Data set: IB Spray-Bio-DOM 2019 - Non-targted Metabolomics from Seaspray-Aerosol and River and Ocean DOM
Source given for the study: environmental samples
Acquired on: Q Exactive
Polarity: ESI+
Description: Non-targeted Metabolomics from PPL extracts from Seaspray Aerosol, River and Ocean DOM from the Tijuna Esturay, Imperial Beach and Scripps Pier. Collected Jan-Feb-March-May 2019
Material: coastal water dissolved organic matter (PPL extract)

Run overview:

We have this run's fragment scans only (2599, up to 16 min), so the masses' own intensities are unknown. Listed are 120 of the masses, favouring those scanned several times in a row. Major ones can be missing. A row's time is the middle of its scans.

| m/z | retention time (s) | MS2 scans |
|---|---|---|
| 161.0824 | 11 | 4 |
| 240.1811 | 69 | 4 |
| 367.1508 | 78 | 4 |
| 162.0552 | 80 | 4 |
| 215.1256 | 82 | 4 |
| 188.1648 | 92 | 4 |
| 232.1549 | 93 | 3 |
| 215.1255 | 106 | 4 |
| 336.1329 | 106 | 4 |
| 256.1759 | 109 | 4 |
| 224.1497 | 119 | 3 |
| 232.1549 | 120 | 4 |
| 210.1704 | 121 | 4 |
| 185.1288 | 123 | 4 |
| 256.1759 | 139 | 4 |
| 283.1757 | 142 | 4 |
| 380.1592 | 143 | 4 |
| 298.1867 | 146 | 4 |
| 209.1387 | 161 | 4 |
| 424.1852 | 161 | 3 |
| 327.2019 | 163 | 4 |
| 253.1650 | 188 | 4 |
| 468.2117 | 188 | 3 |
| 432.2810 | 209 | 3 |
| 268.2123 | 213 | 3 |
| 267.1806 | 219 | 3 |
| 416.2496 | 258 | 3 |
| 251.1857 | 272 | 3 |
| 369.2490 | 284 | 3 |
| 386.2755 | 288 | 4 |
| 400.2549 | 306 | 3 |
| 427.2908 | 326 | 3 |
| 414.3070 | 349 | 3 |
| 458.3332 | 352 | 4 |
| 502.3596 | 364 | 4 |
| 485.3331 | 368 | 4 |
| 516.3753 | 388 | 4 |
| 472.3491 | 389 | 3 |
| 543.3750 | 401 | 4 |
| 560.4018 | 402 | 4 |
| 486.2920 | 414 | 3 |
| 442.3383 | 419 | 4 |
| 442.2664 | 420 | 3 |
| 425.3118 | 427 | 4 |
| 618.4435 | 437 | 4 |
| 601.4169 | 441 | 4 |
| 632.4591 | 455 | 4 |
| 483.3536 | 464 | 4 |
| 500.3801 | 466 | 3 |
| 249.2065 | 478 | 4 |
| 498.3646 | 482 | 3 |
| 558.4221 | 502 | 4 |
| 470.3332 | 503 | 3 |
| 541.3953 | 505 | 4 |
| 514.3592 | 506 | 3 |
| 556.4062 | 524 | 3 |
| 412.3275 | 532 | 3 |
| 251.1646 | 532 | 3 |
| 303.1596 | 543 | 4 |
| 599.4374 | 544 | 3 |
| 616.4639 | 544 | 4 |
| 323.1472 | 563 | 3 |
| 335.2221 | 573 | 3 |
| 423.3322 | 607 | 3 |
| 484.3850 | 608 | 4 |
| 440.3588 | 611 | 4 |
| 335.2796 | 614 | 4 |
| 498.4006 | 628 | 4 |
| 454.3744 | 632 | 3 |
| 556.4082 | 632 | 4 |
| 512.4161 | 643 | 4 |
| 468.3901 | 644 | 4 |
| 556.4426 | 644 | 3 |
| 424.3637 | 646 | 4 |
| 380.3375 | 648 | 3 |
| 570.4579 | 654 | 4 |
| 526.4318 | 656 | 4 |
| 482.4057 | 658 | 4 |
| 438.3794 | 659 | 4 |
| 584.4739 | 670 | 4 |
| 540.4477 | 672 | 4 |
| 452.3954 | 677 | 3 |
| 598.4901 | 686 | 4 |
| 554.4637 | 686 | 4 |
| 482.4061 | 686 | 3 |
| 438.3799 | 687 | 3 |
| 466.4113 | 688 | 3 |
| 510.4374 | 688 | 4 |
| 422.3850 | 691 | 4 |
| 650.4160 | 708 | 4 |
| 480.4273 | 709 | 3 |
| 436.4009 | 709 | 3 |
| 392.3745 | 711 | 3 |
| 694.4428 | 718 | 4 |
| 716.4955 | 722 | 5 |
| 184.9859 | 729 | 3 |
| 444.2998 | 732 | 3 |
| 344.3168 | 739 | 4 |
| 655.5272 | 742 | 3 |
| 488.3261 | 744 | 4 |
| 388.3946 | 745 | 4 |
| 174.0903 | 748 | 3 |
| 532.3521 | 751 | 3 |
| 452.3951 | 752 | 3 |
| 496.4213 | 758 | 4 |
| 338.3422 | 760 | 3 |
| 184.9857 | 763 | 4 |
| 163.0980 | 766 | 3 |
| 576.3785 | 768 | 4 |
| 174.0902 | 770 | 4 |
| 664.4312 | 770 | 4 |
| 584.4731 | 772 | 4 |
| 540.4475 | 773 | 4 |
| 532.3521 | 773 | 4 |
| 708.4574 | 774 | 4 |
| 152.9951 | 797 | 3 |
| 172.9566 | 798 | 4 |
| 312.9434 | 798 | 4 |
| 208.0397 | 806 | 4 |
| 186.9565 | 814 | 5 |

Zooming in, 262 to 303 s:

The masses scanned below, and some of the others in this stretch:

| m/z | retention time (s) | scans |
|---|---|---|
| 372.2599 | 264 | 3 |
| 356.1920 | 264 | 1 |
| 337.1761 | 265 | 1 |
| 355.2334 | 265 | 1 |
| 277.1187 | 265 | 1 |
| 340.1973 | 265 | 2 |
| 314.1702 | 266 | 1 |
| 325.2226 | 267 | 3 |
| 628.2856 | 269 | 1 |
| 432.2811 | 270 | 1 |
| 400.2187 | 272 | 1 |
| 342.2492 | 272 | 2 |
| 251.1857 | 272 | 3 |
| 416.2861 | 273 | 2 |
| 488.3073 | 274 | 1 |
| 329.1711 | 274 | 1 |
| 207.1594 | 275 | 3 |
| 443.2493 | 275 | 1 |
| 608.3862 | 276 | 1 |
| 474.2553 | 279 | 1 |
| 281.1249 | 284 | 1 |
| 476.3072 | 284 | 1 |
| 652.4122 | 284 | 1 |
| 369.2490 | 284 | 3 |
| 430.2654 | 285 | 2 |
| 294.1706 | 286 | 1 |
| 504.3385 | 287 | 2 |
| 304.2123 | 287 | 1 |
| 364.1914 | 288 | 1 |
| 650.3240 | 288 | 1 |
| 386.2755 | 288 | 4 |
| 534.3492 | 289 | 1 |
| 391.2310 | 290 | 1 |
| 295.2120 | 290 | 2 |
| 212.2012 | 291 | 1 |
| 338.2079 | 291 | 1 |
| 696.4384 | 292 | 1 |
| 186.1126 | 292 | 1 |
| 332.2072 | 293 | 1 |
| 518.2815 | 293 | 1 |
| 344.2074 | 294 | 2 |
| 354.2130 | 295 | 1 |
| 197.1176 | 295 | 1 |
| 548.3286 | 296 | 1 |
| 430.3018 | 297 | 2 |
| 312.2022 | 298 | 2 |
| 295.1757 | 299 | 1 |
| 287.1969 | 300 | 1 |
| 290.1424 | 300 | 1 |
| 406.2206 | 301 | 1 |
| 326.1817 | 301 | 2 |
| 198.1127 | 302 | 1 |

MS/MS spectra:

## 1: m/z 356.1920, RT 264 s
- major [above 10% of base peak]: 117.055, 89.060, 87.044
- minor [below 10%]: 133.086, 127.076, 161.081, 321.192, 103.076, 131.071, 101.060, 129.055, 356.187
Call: Tentative composition C14H30NO9+.
Possible structures for C14H26O9 [M+NH4]+ (probability): O=C(O)CCOCCOCCOCCOCCOCCC(=O)O 16%; something else 84%
Annotated peaks: 87.044: C4H7O2+; 89.060: C4H9O2+; 103.076: C5H11O2+; 117.055: C5H9O3+; 127.076: C7H11O2+; 161.081: C7H13O4+

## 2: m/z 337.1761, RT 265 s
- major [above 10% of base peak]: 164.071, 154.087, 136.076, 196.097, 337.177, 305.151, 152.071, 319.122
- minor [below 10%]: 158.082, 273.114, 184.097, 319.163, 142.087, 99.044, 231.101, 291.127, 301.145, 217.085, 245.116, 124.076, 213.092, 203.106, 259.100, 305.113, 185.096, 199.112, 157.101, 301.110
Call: Ion formula C17H25N2O5+; adduct and structure open.
Annotated peaks: 99.044: C5H7O2+; 124.076: C7H10NO+; 136.076: C8H10NO+; 142.087: C7H12NO2+; 152.071: C8H10NO2+; 154.087: C8H12NO2+; 157.101: C12H13+; 158.082: C7H12NO3+; 164.071: C9H10NO2+; 184.097: C9H14NO3+; 185.096: C13H13O+; 196.097: C10H14NO3+; 199.112: C14H15O+; 203.106: C13H15O2+; 213.092: C14H13O2+; 305.151: C16H21N2O4+ (CH4O lost); 337.177: precursor

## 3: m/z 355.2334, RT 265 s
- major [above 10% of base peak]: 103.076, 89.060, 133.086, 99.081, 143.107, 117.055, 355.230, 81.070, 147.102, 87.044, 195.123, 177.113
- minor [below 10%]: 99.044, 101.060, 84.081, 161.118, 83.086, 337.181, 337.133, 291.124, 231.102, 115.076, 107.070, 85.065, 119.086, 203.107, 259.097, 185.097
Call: Ion C16H35O8+, likely [M+H]+ of C16H34O8; structure open.
Annotated peaks: 81.070: C6H9+; 83.086: C6H11+; 87.044: C4H7O2+; 89.060: C4H9O2+; 99.044: C5H7O2+; 99.081: C6H11O+; 101.060: C5H9O2+; 103.076: C5H11O2+; 115.076: C6H11O2+; 117.055: C5H9O3+; 143.107: C8H15O2+; 147.102: C7H15O3+; 161.118: C8H17O3+; 177.113: C8H17O4+; 195.123: C8H19O5+; 355.230: precursor

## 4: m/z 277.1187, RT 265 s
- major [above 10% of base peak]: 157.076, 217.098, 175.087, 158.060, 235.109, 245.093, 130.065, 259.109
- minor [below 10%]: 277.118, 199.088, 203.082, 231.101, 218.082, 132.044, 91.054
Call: Ion C14H17N2O4+, likely [M+H]+ of C14H16N2O4; structure open.
Possible structures for C14H16N2O4 [M+H]+ (probability): COC(=O)C1CC2(O)c3ccccc3NC2N1C(C)=O 7%; COC(=O)C(Cc1c(O)[nH]c2ccccc12)NC(C)=O 5%; methyl 2-acetamido-3-(1-hydroxyindol-3-yl)propanoate, COC(=O)C(Cc1cn(O)c2ccccc12)NC(C)=O 4%; something else 84%
Annotated peaks: 130.065: C9H8N+; 157.076: C10H9N2+; 158.060: C10H8NO+; 175.087: C10H11N2O+; 199.088: C12H11N2O+ (C2H6O3 lost); 203.082: C11H11N2O2+ (C3H6O2 lost); 217.098: C12H13N2O2+ (C2H4O2 lost); 235.109: C12H15N2O3+ (C2H2O lost); 245.093: C13H13N2O3+ (CH4O lost); 259.109: C14H15N2O3+ (H2O lost); 277.118: precursor

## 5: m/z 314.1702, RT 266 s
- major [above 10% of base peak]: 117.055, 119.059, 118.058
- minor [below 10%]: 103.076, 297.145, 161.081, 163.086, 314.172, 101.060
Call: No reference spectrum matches. No confident formula. By mass alone: 117.055 C5H9O3+, 103.076 C5H11O2+.

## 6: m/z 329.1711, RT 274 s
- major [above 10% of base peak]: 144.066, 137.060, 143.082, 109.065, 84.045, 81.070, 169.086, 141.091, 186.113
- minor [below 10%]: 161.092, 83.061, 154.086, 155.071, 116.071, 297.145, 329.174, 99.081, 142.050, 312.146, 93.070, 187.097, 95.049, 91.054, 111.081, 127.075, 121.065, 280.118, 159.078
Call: Ion C15H25N2O6+, likely [M+H]+ of C15H24N2O6; structure open. Class: Carboxylic acids and derivatives.
Possible structures for C15H24N2O6 [M+H]+ (probability): COC(=O)CCCCC=CC(=O)NC(CCC(N)=O)C(=O)OC (in silico) 13%; something else 87%
Annotated peaks: 81.070: C6H9+; 83.061: C4H7N2+; 84.045: C4H6NO+; 99.081: C6H11O+; 109.065: C7H9O+; 116.071: C5H10NO2+; 137.060: C8H9O2+; 141.091: C8H13O2+; 142.050: C6H8NO3+; 143.082: C6H11N2O2+; 144.066: C6H10NO3+; 154.086: C8H12NO2+; 155.071: C8H11O3+; 161.092: C6H13N2O3+; 169.086: C9H13O3+; 186.113: C9H16NO3+; 297.145: C14H21N2O5+ (CH4O lost); 329.174: precursor

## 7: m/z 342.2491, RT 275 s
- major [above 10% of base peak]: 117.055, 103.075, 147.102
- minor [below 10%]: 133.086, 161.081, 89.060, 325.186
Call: Tentative composition C15H36NO7+. Another ion of the same compound would help confirm this.
Annotated peaks: 89.060: C4H9O2+; 103.075: C5H11O2+; 117.055: C5H9O3+; 147.102: C7H15O3+; 161.081: C7H13O4+

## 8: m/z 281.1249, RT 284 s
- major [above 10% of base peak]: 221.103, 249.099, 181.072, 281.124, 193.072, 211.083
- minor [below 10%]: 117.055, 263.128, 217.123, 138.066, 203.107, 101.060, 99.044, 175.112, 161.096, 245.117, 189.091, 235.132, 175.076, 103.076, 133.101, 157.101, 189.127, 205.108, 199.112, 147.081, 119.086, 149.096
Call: Ion C12H17N4O4+, likely [M+H]+ of C12H16N4O4; structure open. Class: Imidazopyrimidines.
Possible structures for C12H16N4O4 [M+H]+ (probability): methyl 4-(3,7-dimethyl-2,6-dioxopurin-1-yl)butanoate, COC(=O)CCCn1c(=O)c2c(ncn2C)n(C)c1=O (in silico) 22%; something else 78%
Annotated peaks: 99.044: C5H7O2+; 101.060: C5H9O2+; 103.076: C5H11O2+; 117.055: C5H9O3+; 138.066: C6H8N3O+; 181.072: C7H9N4O2+; 193.072: C8H9N4O2+ (C4H8O2 lost); 211.083: C8H11N4O3+ (C4H6O lost); 221.103: C10H13N4O2+ (C2H4O2 lost); 249.099: C11H13N4O3+ (CH4O lost); 281.124: precursor

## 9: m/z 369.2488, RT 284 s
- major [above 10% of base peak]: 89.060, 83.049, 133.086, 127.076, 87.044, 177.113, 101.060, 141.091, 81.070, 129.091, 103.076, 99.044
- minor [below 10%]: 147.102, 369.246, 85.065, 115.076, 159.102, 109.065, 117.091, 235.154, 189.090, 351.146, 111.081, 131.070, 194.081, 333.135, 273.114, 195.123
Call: Ion formula C17H37O8+; adduct and structure open. Another ion of the same compound would help confirm this.
Annotated peaks: 81.070: C6H9+; 83.049: C5H7O+; 85.065: C5H9O+; 87.044: C4H7O2+; 89.060: C4H9O2+; 99.044: C5H7O2+; 101.060: C5H9O2+; 103.076: C5H11O2+; 109.065: C7H9O+; 111.081: C7H11O+; 115.076: C6H11O2+; 117.091: C6H13O2+; 127.076: C7H11O2+; 129.091: C7H13O2+; 131.070: C6H11O3+; 141.091: C8H13O2+; 147.102: C7H15O3+; 159.102: C8H15O3+; 177.113: C8H17O4+; 195.123: C8H19O5+; 235.154: C11H23O5+; 369.246: precursor

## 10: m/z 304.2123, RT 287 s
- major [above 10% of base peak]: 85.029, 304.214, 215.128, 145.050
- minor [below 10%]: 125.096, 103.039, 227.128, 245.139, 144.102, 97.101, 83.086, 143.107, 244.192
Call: [M+H]+ of CAR 8:0;O, C15H29NO5 (rule-based lipid annotation).
Annotated peaks: 85.029: C4H5O2+; 103.039: C4H7O3+; 125.096: C8H13O+; 145.050: C6H9O4+; 215.128: C11H19O4+ (C4H11NO lost); 227.128: C12H19O4+; 245.139: C12H21O5+ (C3H9N lost); 304.214: precursor

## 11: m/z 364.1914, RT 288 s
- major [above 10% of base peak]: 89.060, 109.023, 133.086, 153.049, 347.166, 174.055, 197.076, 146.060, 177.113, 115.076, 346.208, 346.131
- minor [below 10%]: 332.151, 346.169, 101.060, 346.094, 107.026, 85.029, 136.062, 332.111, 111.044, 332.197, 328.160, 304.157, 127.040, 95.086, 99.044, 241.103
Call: Tentative composition C14H33ClNO7+. The selected precursor is its M+2 isotope peak.

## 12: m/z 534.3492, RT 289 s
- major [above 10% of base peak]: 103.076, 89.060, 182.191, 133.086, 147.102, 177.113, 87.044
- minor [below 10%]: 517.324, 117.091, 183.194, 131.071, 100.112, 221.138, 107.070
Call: Ion formula C23H52NO12+; adduct and structure open. Class: Organooxygen compounds.
Annotated peaks: 87.044: C4H7O2+; 89.060: C4H9O2+; 103.076: C5H11O2+; 117.091: C6H13O2+; 147.102: C7H15O3+; 177.113: C8H17O4+; 182.191: C12H24N+; 517.324: C23H49O12+ (NH3 lost)

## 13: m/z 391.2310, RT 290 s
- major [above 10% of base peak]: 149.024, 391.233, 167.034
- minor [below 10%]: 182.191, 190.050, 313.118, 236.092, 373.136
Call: Ion formula C17H36NaO8+; adduct and structure open. Another ion of the same compound would help confirm this.

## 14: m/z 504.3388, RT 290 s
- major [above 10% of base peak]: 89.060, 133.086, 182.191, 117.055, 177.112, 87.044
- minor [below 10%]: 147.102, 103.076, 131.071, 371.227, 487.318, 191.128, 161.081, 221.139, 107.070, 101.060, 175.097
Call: Ion formula C22H50NO11+; adduct and structure open. Class: Organooxygen compounds.
Annotated peaks: 87.044: C4H7O2+; 89.060: C4H9O2+; 103.076: C5H11O2+; 117.055: C5H9O3+; 131.071: C6H11O3+; 147.102: C7H15O3+; 177.112: C8H17O4+; 182.191: C12H24N+

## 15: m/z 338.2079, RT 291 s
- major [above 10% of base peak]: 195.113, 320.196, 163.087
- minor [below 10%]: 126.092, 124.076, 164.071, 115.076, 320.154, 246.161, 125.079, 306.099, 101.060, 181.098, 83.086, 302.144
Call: Ion C17H28N3O4+, likely [M+H]+ of C17H27N3O4; structure open.
Annotated peaks: 124.076: C7H10NO+; 126.092: C7H12NO+; 163.087: C9H11N2O+; 164.071: C9H10NO2+; 195.113: C10H15N2O2+

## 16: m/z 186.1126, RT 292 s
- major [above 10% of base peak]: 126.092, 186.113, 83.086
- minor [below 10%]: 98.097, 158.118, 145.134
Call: Ion formula C9H16NO3+; adduct and structure open.
Annotated peaks: 83.086: C6H11+; 98.097: C6H12N+ (C3H4O3 lost); 126.092: C7H12NO+ (C2H4O2 lost); 186.113: precursor

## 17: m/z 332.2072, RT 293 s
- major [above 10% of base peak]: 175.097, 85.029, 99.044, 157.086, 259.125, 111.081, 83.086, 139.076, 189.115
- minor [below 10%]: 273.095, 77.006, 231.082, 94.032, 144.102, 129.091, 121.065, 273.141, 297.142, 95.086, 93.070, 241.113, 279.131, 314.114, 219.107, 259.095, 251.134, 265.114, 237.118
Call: CAR 9:1;O2, C16H29NO6, [M+H]+; acylcarnitine by its class-specific fragments.
Annotated peaks: 83.086: C6H11+; 85.029: C4H5O2+; 93.070: C7H9+; 95.086: C7H11+; 99.044: C5H7O2+; 111.081: C7H11O+; 121.065: C8H9O+; 129.091: C7H13O2+; 139.076: C8H11O2+; 144.102: C7H14NO2+; 157.086: C8H13O3+; 175.097: C8H15O4+

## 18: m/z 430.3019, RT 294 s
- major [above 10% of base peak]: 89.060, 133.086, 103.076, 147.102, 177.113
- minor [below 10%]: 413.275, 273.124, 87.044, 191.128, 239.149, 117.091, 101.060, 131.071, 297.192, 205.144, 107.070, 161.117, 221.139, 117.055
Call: Ion C19H44NO9+, likely [M+NH4]+ of C19H40O9; structure open. Class: Organooxygen compounds.
Annotated peaks: 87.044: C4H7O2+; 89.060: C4H9O2+; 101.060: C5H9O2+; 103.076: C5H11O2+; 117.091: C6H13O2+; 147.102: C7H15O3+; 177.113: C8H17O4+; 191.128: C9H19O4+; 239.149: C10H23O6+; 413.275: C19H41O9+ (NH3 lost)

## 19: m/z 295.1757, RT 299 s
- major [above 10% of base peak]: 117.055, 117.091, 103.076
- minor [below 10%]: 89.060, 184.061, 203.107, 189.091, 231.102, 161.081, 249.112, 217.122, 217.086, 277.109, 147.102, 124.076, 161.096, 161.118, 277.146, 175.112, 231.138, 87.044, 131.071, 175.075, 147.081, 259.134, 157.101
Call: Ion C13H27O7+, likely [M+H]+ of C13H26O7; structure open. Class: Carboxylic acids and derivatives.
Possible structures for C13H26O7 [M+H]+ (probability): CCOCCOCCOCCOCCOCC(=O)OC 27%; something else 73%
Annotated peaks: 89.060: C4H9O2+; 103.076: C5H11O2+; 117.055: C5H9O3+; 117.091: C6H13O2+

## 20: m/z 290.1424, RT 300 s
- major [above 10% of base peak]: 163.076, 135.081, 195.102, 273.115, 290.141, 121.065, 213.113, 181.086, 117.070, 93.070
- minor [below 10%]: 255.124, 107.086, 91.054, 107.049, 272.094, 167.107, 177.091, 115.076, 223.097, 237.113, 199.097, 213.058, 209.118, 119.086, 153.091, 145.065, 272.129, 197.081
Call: C13H24NO4S+ fits the precursor's mass; [M+H]+ of C13H23NO4S. Structure not assigned.
Annotated peaks: 91.054: C7H7+; 93.070: C7H9+; 107.049: C7H7O+; 107.086: C8H11+; 115.076: C6H11O2+; 117.070: C9H9+; 119.086: C9H11+; 121.065: C8H9O+; 135.081: C9H11O+; 145.065: C10H9O+; 153.091: C9H13O2+; 163.076: C10H11O2+; 167.107: C10H15O2+; 177.091: C11H13O2+; 181.086: C10H13O3+; 195.102: C11H15O3+; 197.081: C10H13O4+; 199.097: C10H15O4+ (C3H9NS lost); 209.118: C12H17O3+; 213.058: C10H13O3S+; 213.113: C11H17O4+ (C2H7NS lost); 273.115: C13H21O4S+ (NH3 lost); 290.141: precursor

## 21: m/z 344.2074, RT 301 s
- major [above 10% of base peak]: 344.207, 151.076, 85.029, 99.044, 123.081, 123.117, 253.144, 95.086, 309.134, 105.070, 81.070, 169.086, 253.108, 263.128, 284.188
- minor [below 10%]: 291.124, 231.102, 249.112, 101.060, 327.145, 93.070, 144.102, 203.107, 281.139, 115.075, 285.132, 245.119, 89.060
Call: acylcarnitine; CAR 10:2;O2; C17H29NO6; [M+H]+.
Annotated peaks: 81.070: C6H9+; 85.029: C4H5O2+; 89.060: C4H9O2+; 93.070: C7H9+; 95.086: C7H11+; 99.044: C5H7O2+; 101.060: C5H9O2+; 105.070: C8H9+; 115.075: C6H11O2+; 123.081: C8H11O+; 123.117: C9H15+; 144.102: C7H14NO2+; 151.076: C9H11O2+; 169.086: C9H13O3+; 231.102: C14H15O3+; 245.119: C15H17O3+; 249.112: C14H17O4+; 253.144: C14H21O4+ (C3H9NO2 lost); 263.128: C15H19O4+; 281.139: C15H21O5+; 344.207: precursor

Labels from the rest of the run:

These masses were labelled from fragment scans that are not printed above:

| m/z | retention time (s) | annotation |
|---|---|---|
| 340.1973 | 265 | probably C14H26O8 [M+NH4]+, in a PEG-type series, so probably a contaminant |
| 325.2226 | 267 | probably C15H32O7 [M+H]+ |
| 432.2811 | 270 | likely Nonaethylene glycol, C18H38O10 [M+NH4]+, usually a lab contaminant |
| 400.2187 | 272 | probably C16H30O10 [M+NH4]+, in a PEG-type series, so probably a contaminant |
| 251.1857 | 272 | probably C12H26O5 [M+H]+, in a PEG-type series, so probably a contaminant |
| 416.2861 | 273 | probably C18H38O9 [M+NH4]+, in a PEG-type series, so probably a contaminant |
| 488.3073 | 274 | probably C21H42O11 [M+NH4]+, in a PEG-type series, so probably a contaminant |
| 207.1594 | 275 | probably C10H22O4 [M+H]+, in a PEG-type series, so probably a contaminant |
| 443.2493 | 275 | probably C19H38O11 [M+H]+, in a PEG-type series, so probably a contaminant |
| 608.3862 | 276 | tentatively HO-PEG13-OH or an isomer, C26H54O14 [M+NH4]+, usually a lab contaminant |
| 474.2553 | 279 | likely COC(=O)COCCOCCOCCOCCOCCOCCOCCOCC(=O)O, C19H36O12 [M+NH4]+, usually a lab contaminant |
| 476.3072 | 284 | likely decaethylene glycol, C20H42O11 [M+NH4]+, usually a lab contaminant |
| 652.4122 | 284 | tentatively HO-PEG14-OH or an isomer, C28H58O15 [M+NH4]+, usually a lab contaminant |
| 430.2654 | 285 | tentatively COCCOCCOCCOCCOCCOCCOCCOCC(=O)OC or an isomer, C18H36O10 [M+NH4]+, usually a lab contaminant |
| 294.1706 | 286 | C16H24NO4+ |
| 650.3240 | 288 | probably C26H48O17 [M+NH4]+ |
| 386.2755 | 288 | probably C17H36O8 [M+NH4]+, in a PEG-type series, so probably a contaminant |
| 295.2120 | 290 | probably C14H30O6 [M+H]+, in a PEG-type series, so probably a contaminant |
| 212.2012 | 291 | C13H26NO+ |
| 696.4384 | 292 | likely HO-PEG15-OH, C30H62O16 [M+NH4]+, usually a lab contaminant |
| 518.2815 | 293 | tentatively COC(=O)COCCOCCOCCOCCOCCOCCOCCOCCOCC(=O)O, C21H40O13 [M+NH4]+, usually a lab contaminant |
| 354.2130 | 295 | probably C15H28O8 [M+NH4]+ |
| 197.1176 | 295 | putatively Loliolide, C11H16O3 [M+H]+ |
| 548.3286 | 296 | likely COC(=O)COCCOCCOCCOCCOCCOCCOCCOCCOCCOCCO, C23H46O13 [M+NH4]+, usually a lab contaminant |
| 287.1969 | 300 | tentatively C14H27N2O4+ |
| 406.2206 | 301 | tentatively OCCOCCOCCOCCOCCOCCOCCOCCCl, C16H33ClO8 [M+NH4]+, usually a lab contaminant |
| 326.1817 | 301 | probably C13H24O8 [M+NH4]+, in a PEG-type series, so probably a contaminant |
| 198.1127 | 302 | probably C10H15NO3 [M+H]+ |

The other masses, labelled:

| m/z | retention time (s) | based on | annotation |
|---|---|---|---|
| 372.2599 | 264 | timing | probably [M+NH4]+ of the molecule that gives 355.2334 (C16H34O8), in a PEG-type series, so probably a contaminant |
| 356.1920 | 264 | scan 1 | tentatively C14H30NO9+, in a PEG-type series, so probably a contaminant |
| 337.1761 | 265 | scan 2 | C17H25N2O5+ |
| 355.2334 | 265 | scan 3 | probably C16H34O8 [M+H]+, in a PEG-type series, so probably a contaminant |
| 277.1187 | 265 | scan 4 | probably C14H16N2O4 [M+H]+ |
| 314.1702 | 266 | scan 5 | unlabelled |
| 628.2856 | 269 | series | likely an ethoxylated polymer, in a series with steps of C2H4O |
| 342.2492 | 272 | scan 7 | tentatively C15H36NO7+, in a PEG-type series, so probably a contaminant |
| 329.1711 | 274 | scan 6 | probably C15H24N2O6 [M+H]+ |
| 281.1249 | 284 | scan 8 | probably C12H16N4O4 [M+H]+ |
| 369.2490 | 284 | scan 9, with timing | probably [M+H]+ of the molecule that gives 386.2755 (C17H36O8), in a PEG-type series, so probably a contaminant |
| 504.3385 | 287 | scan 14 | C22H50NO11+, in a PEG-type series, so probably a contaminant |
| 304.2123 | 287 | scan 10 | CAR 8:0;O, C15H29NO5 [M+H]+ |
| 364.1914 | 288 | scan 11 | perhaps an isotope peak of C14H33ClNO7+ |
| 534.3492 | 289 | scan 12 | C23H52NO12+, in a PEG-type series, so probably a contaminant |
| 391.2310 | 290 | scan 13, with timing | probably [M+Na]+ of the molecule that gives 386.2755 (C17H36O8), in a PEG-type series, so probably a contaminant |
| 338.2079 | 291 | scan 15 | probably C17H27N3O4 [M+H]+ |
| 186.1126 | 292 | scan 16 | C9H16NO3+ |
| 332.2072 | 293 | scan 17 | CAR 9:1;O2, C16H29NO6 [M+H]+ |
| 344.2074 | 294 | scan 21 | CAR 10:2;O2, C17H29NO6 [M+H]+ |
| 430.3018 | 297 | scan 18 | probably C19H40O9 [M+NH4]+, in a PEG-type series, so probably a contaminant |
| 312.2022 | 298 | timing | probably [M+NH4]+ of the molecule that gives 295.1757 (C13H26O7) |
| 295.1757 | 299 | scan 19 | probably C13H26O7 [M+H]+ |
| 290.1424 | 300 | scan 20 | probably C13H23NO4S [M+H]+ |

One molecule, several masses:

- At 265 s, 2 masses probably come from one molecule, C16H34O8, in a PEG-type series, so probably a contaminant: 355.2334 [M+H]+ and 372.2599 [M+NH4]+.
- At 288 s, 3 masses probably come from one molecule, C17H36O8, in a PEG-type series, so probably a contaminant: 386.2755 [M+NH4]+, 369.2490 [M+H]+ and 391.2310 [M+Na]+.
- At 299 s, 2 masses probably come from one molecule, C13H26O7: 295.1757 [M+H]+ and 312.2022 [M+NH4]+.